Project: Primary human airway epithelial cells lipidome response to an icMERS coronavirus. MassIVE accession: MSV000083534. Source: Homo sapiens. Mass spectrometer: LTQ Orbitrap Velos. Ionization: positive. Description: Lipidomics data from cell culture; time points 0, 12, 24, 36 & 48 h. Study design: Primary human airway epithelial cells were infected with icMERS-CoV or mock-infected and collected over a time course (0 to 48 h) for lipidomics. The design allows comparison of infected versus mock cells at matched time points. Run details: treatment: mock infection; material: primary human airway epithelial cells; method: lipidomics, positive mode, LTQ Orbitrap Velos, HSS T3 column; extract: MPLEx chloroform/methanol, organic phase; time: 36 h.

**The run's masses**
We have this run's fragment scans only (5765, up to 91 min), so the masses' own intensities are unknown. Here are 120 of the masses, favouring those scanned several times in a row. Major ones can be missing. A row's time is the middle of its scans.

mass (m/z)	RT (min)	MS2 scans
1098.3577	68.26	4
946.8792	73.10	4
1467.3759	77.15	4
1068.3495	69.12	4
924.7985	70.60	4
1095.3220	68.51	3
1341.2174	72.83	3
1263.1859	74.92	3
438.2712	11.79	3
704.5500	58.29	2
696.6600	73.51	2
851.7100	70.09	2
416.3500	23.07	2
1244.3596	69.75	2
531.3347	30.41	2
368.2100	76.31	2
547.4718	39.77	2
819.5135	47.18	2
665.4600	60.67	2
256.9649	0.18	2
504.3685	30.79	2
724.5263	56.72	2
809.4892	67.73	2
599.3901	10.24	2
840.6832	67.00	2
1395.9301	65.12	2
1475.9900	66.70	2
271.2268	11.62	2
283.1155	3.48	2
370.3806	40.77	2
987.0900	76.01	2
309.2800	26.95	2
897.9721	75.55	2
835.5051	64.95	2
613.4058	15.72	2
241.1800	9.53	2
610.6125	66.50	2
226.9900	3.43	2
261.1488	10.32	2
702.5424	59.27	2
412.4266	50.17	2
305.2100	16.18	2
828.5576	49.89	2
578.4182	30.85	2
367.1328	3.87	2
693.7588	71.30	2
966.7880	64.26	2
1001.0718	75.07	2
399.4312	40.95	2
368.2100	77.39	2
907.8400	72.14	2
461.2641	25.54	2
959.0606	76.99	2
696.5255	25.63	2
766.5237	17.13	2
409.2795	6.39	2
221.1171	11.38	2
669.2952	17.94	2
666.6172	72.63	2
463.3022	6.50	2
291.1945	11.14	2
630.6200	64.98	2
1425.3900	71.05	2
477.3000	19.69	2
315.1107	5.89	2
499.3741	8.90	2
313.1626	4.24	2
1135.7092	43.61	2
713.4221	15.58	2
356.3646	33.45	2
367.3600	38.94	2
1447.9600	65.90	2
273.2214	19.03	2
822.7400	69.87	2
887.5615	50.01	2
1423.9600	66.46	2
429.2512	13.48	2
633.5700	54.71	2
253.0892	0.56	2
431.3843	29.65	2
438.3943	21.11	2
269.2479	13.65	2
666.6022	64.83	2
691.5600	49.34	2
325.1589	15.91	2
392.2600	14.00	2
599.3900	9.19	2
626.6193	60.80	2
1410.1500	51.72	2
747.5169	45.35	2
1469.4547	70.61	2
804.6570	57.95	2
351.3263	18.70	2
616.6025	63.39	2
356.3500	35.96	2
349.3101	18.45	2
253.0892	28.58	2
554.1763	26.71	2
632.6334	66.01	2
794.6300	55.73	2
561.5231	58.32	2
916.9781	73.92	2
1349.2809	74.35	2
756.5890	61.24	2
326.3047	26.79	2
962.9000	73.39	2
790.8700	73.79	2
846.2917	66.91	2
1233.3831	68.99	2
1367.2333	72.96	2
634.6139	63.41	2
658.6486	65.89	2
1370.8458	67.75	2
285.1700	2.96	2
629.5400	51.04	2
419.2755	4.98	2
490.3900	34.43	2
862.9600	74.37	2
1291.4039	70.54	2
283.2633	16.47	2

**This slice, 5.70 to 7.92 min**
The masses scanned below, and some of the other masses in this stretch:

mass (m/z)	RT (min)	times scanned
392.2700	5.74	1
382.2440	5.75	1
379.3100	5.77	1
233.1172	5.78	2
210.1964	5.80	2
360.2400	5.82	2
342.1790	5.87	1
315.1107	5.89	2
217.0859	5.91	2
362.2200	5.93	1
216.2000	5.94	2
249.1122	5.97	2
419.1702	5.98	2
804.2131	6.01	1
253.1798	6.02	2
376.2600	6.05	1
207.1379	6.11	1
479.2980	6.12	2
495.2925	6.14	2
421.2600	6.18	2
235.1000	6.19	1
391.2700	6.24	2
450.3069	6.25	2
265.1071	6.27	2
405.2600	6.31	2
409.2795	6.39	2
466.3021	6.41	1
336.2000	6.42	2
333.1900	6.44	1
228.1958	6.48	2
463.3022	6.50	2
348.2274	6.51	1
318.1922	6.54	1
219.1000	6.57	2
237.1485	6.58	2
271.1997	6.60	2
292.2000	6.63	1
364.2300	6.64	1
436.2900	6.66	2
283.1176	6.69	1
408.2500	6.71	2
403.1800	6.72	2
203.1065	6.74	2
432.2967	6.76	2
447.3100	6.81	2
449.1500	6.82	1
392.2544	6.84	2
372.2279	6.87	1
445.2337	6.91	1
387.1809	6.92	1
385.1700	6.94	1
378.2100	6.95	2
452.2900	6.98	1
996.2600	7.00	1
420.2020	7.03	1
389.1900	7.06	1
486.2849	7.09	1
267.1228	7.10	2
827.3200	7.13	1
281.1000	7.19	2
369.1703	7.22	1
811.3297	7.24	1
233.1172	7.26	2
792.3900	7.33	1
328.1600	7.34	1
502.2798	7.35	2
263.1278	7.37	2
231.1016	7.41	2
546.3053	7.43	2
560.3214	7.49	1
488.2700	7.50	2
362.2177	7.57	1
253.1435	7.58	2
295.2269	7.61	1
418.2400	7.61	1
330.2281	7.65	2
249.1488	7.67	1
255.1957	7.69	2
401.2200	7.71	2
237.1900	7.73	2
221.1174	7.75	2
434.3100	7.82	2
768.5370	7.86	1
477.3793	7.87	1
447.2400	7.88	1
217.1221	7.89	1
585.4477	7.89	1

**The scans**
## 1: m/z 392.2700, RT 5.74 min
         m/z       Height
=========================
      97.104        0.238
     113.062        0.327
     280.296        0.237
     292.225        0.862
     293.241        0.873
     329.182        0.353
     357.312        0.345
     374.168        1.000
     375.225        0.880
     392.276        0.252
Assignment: No formula scored well. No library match.

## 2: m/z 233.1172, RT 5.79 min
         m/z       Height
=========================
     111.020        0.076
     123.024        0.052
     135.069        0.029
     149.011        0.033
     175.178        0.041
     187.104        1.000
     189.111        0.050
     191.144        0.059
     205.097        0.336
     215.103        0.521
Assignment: Composition C14H17O3+; not identified further. A better scan would help confirm this. Much of the strong signal is not assigned to this ion.

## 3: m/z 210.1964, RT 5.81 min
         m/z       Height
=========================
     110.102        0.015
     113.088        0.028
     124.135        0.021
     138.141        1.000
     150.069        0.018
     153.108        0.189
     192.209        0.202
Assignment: Ranked ion formulas (unconfirmed): C12H24N3+, score 0.09. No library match.

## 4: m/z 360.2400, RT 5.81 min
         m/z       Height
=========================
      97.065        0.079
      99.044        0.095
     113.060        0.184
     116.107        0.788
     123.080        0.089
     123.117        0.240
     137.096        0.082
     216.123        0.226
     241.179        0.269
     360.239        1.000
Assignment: Fragments with one fitting formula: 123.117 C9H15+. Ranked ion formulas (unconfirmed): C18H34NO6+, score 0.30. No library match.

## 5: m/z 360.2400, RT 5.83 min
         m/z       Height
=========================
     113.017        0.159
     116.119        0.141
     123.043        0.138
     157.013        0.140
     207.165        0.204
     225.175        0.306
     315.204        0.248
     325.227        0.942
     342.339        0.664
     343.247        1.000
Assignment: Fragments with one fitting formula: 116.119 C5H14N3+. No formula scored well. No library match.

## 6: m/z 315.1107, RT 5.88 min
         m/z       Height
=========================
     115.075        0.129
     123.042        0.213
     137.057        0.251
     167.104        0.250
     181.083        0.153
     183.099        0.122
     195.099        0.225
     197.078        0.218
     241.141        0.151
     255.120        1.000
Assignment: No formula scored well. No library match.

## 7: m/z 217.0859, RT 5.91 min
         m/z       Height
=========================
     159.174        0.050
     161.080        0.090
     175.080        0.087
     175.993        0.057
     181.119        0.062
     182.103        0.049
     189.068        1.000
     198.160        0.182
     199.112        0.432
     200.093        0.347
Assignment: Composition C13H13O3+; not identified further. A better scan would help confirm this. Much of the strong signal is not assigned to this ion.

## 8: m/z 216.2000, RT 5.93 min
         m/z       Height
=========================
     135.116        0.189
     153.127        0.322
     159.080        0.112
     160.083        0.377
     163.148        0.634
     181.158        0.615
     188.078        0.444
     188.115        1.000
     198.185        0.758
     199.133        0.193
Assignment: No formula scored well. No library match.

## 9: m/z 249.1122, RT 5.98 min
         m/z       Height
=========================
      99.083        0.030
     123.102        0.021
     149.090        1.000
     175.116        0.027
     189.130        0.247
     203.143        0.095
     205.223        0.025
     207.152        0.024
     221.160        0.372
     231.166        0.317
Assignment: Composition C14H17O4+; not identified further. A better scan would help confirm this. Much of the strong signal is not assigned to this ion.

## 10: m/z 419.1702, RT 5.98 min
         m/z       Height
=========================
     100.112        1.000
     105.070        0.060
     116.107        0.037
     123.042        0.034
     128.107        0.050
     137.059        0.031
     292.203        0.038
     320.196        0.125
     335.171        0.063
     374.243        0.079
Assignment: Tentative composition C22H27O8+. Another ion of the same compound would help confirm this. Much of the strong signal is not assigned to this ion.

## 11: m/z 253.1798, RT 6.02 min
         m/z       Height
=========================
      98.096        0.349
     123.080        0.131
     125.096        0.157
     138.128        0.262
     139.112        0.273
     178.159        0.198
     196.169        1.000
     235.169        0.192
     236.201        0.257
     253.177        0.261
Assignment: Ion C15H25O3+, likely [M+H]+ of C15H24O3; structure open.

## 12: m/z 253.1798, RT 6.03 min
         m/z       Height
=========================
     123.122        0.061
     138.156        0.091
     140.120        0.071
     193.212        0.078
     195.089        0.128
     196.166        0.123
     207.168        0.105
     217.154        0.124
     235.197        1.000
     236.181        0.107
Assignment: Composition C15H25O3+; not identified further. A better scan would help confirm this. Much of the strong signal is not assigned to this ion.

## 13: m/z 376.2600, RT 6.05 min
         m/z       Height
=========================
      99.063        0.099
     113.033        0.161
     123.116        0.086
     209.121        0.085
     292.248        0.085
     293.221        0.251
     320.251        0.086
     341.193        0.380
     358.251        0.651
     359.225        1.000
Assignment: Mass differences fit H2O to 358.251. Fragments with one fitting formula: 123.116 C9H15+. No formula scored well. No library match.

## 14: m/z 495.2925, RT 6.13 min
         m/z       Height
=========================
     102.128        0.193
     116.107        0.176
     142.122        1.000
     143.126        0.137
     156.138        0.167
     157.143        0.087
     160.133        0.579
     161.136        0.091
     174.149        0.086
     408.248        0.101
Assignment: Fragments with one fitting formula: 102.128 C6H16N+. No formula scored well. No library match.

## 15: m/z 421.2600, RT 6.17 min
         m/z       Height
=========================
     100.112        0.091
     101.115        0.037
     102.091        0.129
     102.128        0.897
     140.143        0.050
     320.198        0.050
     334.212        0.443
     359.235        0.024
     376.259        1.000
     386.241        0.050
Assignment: Fragments with one fitting formula: 140.143 C9H18N+, 102.128 C6H16N+, 100.112 C6H14N+. No formula scored well. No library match.

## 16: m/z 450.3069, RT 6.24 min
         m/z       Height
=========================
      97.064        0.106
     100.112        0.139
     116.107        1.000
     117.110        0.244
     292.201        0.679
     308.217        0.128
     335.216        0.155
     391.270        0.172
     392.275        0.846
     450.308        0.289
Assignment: Fragments with one fitting formula: 100.112 C6H14N+. Ranked ion formulas (unconfirmed): C22H44NO8+, score 0.23. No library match.

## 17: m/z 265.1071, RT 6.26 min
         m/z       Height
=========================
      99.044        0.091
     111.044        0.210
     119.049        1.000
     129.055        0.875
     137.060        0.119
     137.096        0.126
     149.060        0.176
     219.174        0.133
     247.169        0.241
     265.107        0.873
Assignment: Tentative composition C14H17O5+. Confidence 0.65.
Peak formulas, by exact mass: 265.107: C14H17O5+ precursor; 149.060: C9H9O2+; 137.096: C9H13O+; 137.060: C8H9O2+; 129.055: C6H9O3+; 119.049: C8H7O+; 111.044: C6H7O2+; 99.044: C5H7O2+
Chance of each structure for C14H16O5 [M+H]+: Cc1ccc(C(=O)OC2COC3C(O)COC23)cc1 (0.35); Cc1ccccc1C(=O)OC1COC2C(O)COC12 (in silico) (0.03); other (0.62)

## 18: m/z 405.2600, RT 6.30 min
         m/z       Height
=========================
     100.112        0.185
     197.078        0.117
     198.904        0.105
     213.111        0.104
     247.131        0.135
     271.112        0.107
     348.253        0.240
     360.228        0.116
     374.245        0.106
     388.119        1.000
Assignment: Fragments with one fitting formula: 100.112 C6H14N+. No formula scored well. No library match.

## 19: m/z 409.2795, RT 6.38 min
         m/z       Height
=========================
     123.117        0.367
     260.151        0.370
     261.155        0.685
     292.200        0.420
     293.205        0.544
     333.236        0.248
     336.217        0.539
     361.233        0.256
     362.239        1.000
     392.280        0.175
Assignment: Fragments with one fitting formula: 123.117 C9H15+. No formula scored well. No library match.

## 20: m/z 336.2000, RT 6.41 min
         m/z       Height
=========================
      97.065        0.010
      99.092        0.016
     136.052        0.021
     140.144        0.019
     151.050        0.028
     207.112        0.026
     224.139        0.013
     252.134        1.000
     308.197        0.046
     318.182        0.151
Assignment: Ranked ion formulas (unconfirmed): C15H30NO7+, score 0.11. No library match.

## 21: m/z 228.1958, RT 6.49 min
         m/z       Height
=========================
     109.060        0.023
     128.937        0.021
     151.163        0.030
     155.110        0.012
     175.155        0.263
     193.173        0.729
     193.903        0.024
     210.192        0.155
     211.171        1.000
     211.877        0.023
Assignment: Composition C13H26NO2+; not identified further. A better scan would help confirm this. Much of the strong signal is not assigned to this ion.

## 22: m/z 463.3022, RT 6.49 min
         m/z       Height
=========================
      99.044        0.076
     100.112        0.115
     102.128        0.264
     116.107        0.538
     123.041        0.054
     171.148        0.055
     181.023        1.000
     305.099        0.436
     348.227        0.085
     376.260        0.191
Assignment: Fragments with one fitting formula: 102.128 C6H16N+, 100.112 C6H14N+. No formula scored well. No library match.

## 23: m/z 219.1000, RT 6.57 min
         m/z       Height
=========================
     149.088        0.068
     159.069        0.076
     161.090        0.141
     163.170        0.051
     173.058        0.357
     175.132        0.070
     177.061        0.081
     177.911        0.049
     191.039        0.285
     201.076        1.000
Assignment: Composition C13H15O3+; not identified further. A better scan would help confirm this. Much of the strong signal is not assigned to this ion.

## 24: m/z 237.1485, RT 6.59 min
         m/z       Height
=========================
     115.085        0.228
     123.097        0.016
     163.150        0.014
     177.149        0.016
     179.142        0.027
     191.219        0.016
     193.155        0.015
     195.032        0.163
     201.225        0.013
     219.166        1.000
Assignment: Composition C14H21O3+; not identified further. A better scan would help confirm this. Much of the strong signal is not assigned to this ion.

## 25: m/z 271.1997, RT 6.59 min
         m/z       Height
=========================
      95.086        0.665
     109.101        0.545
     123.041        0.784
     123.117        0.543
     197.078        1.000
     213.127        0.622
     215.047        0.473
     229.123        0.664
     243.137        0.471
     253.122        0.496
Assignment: Fragments with one fitting formula: 123.117 C9H15+, 109.101 C8H13+, 95.086 C7H11+. No formula scored well. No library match.

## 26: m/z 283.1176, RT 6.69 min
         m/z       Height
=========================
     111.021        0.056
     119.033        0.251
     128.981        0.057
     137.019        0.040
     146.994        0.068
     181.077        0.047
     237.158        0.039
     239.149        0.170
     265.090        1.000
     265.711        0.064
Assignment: Tentative composition C14H19O6+. A better scan would help confirm this. Much of the strong signal is not assigned to this ion.

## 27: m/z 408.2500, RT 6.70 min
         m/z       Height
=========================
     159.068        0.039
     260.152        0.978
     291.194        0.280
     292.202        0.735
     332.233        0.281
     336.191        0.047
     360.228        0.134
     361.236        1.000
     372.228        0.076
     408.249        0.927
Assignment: Ranked ion formulas (unconfirmed): C21H34N3O5+, score 0.28. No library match.

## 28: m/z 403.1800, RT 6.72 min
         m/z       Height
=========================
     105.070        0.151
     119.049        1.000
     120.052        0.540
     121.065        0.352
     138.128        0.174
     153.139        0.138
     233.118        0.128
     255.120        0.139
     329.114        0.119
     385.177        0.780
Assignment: Fragments with one fitting formula: 153.139 C9H17N2+, 138.128 C9H16N+, 105.070 C8H9+. No formula scored well. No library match.

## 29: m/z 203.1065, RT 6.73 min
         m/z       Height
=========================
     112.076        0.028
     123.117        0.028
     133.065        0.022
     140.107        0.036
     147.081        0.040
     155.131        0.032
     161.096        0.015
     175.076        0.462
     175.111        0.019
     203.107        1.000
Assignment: Tentative composition C13H15O2+. The call may need more than this one scan. Confidence 0.82.
Peak formulas, by exact mass: 203.107: C13H15O2+ precursor; 175.111: C12H15O+ (CO lost); 175.076: C11H11O2+ (C2H4 lost); 147.081: C10H11O+ (C3H4O lost); 133.065: C9H9O+ (C4H6O lost)

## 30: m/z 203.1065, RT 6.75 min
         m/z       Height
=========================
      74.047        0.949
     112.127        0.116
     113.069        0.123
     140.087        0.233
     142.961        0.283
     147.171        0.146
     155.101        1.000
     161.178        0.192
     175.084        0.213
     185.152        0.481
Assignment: No formula scored well. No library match.

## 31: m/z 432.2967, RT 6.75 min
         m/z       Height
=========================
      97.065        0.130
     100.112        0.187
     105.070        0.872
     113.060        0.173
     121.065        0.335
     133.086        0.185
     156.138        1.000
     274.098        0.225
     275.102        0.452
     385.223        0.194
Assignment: Fragments with one fitting formula: 105.070 C8H9+, 100.112 C6H14N+. No formula scored well. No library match.

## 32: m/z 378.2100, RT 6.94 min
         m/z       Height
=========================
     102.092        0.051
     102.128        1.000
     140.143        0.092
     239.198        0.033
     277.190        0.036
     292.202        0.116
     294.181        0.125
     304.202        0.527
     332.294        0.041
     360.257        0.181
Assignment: Fragments with one fitting formula: 140.143 C9H18N+, 102.128 C6H16N+. No formula scored well. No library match.

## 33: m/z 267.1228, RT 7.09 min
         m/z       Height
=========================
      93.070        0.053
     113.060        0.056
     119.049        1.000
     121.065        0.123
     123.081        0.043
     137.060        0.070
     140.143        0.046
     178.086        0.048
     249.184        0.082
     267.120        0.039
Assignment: Tentative composition C14H19O5+. Confidence 0.59.
Peak formulas, by exact mass: 267.120: C14H19O5+ precursor; 137.060: C8H9O2+; 123.081: C8H11O+; 121.065: C8H9O+; 119.049: C8H7O+; 113.060: C6H9O2+; 93.070: C7H9+

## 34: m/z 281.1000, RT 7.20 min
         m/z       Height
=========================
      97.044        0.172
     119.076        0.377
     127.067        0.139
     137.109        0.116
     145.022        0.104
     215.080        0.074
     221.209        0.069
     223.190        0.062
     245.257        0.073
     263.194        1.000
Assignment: Composition C14H17O6+; not identified further. A better scan would help confirm this. Much of the strong signal is not assigned to this ion.

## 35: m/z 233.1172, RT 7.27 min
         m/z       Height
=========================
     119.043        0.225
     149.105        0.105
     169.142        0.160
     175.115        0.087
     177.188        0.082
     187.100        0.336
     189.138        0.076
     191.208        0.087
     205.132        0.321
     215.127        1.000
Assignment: Composition C14H17O3+; not identified further. A better scan would help confirm this. Much of the strong signal is not assigned to this ion.

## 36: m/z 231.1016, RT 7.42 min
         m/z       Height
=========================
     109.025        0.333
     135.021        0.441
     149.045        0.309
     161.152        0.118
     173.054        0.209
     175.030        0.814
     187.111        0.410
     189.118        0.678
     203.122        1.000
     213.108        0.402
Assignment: Composition C14H15O3+; not identified further. A better scan would help confirm this. Much of the strong signal is not assigned to this ion.

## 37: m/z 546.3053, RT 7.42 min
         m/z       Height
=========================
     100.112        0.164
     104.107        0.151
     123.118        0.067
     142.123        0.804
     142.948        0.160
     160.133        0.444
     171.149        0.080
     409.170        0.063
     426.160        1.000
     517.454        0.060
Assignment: Fragments with one fitting formula: 123.118 C9H15+, 104.107 C5H14NO+, 100.112 C6H14N+. Often a marker: 104.107 (choline); isomers are possible. No formula scored well. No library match.

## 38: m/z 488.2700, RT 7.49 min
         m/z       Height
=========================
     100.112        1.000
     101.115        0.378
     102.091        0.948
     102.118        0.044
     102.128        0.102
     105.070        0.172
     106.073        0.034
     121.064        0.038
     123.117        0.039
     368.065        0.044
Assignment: Fragments with one fitting formula: 105.070 C8H9+, 102.128 C6H16N+, 100.112 C6H14N+. No formula scored well. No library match.

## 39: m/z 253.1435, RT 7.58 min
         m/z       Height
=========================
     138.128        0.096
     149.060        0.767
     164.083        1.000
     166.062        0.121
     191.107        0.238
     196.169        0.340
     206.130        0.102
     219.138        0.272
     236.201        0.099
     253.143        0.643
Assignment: Ion C14H21O4+, likely [M+H]+ of C14H20O4; structure open. Confidence 0.84.
Peak formulas, by exact mass: 253.143: C14H21O4+ precursor; 206.130: C13H18O2+•; 191.107: C12H15O2+ (C2H6O2 lost); 166.062: C9H10O3+•; 164.083: C10H12O2+•; 149.060: C9H9O2+

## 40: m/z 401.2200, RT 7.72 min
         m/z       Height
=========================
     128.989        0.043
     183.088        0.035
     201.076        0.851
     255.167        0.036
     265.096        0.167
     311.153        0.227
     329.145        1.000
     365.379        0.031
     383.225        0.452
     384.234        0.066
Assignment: Tentative composition C20H33O8+. A better scan would help confirm this. Much of the strong signal is not assigned to this ion.

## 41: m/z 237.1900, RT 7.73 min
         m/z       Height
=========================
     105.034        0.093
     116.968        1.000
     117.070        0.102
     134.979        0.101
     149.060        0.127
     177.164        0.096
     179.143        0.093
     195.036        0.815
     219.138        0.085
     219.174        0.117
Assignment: No formula scored well. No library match.

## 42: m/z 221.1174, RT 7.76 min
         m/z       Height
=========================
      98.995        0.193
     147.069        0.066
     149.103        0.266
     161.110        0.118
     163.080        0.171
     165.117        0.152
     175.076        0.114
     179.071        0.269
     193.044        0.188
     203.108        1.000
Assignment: Ion C13H17O3+, likely [M+H]+ of C13H16O3; structure open. Confidence 0.76.
Peak formulas, by exact mass: 203.108: C13H15O2+ (H2O lost); 179.071: C10H11O3+ (C3H6 lost); 175.076: C11H11O2+ (C2H6O lost)

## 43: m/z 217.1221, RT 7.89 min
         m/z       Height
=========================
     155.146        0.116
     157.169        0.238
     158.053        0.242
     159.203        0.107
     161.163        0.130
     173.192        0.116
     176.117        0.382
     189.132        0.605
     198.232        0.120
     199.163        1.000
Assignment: No formula scored well. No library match.

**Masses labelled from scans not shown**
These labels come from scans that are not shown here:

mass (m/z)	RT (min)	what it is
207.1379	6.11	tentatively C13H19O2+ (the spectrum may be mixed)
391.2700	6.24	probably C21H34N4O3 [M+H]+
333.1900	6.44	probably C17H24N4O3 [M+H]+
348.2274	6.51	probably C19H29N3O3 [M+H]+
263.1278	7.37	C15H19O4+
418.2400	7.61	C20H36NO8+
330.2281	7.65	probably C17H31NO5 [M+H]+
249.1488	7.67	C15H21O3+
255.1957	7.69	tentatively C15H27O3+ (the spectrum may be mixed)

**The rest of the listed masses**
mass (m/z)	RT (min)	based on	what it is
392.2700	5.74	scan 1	unknown
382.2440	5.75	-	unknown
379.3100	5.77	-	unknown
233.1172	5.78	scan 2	probably C14H17O3+ (the spectrum may be mixed)
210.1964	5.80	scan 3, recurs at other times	unknown (perhaps background, or a peak's tail)
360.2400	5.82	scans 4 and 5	unknown
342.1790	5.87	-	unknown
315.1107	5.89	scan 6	unknown
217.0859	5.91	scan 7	probably C13H13O3+ (the spectrum may be mixed)
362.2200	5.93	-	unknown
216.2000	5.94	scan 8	unknown
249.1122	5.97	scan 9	probably C14H17O4+ (the spectrum may be mixed)
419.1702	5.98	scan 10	tentatively C22H27O8+ (the spectrum may be mixed)
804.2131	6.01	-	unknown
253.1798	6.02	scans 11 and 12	probably C15H24O3 [M+H]+
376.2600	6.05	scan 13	unknown
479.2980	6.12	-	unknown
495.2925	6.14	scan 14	unknown
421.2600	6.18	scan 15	unknown
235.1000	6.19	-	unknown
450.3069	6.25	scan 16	unknown
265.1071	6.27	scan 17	tentatively C14H17O5+
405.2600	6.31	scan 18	unknown
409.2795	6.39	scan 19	unknown
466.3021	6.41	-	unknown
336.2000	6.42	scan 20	unknown
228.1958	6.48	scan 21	probably C13H26NO2+ (the spectrum may be mixed)
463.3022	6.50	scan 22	unknown
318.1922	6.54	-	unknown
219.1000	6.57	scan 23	probably C13H15O3+ (the spectrum may be mixed)
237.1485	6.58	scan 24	probably C14H21O3+ (the spectrum may be mixed)
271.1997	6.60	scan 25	unknown
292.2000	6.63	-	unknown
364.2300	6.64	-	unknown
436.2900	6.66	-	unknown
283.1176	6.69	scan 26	tentatively C14H19O6+ (the spectrum may be mixed)
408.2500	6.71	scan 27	unknown
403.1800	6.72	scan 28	unknown
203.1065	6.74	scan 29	tentatively C13H15O2+
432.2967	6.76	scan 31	unknown
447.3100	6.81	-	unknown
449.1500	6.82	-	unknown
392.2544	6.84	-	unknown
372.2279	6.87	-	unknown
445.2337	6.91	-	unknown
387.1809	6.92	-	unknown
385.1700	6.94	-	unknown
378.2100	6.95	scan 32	unknown
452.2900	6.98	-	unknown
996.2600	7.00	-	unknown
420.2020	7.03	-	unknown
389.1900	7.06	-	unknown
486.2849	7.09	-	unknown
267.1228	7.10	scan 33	tentatively C14H19O5+
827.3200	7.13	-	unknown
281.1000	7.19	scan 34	probably C14H17O6+ (the spectrum may be mixed)
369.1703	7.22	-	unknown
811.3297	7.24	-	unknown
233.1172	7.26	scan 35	probably C14H17O3+ (the spectrum may be mixed)
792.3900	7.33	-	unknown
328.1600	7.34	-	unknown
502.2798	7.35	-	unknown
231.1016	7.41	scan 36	probably C14H15O3+ (the spectrum may be mixed)
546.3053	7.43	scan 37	unknown
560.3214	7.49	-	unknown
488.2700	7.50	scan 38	unknown
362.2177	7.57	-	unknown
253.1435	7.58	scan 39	probably C14H20O4 [M+H]+
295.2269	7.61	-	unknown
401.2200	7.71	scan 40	tentatively C20H33O8+ (the spectrum may be mixed)
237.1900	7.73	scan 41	unknown
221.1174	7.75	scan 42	probably C13H16O3 [M+H]+
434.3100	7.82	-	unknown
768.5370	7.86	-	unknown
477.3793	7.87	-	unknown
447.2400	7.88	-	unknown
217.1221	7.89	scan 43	unknown
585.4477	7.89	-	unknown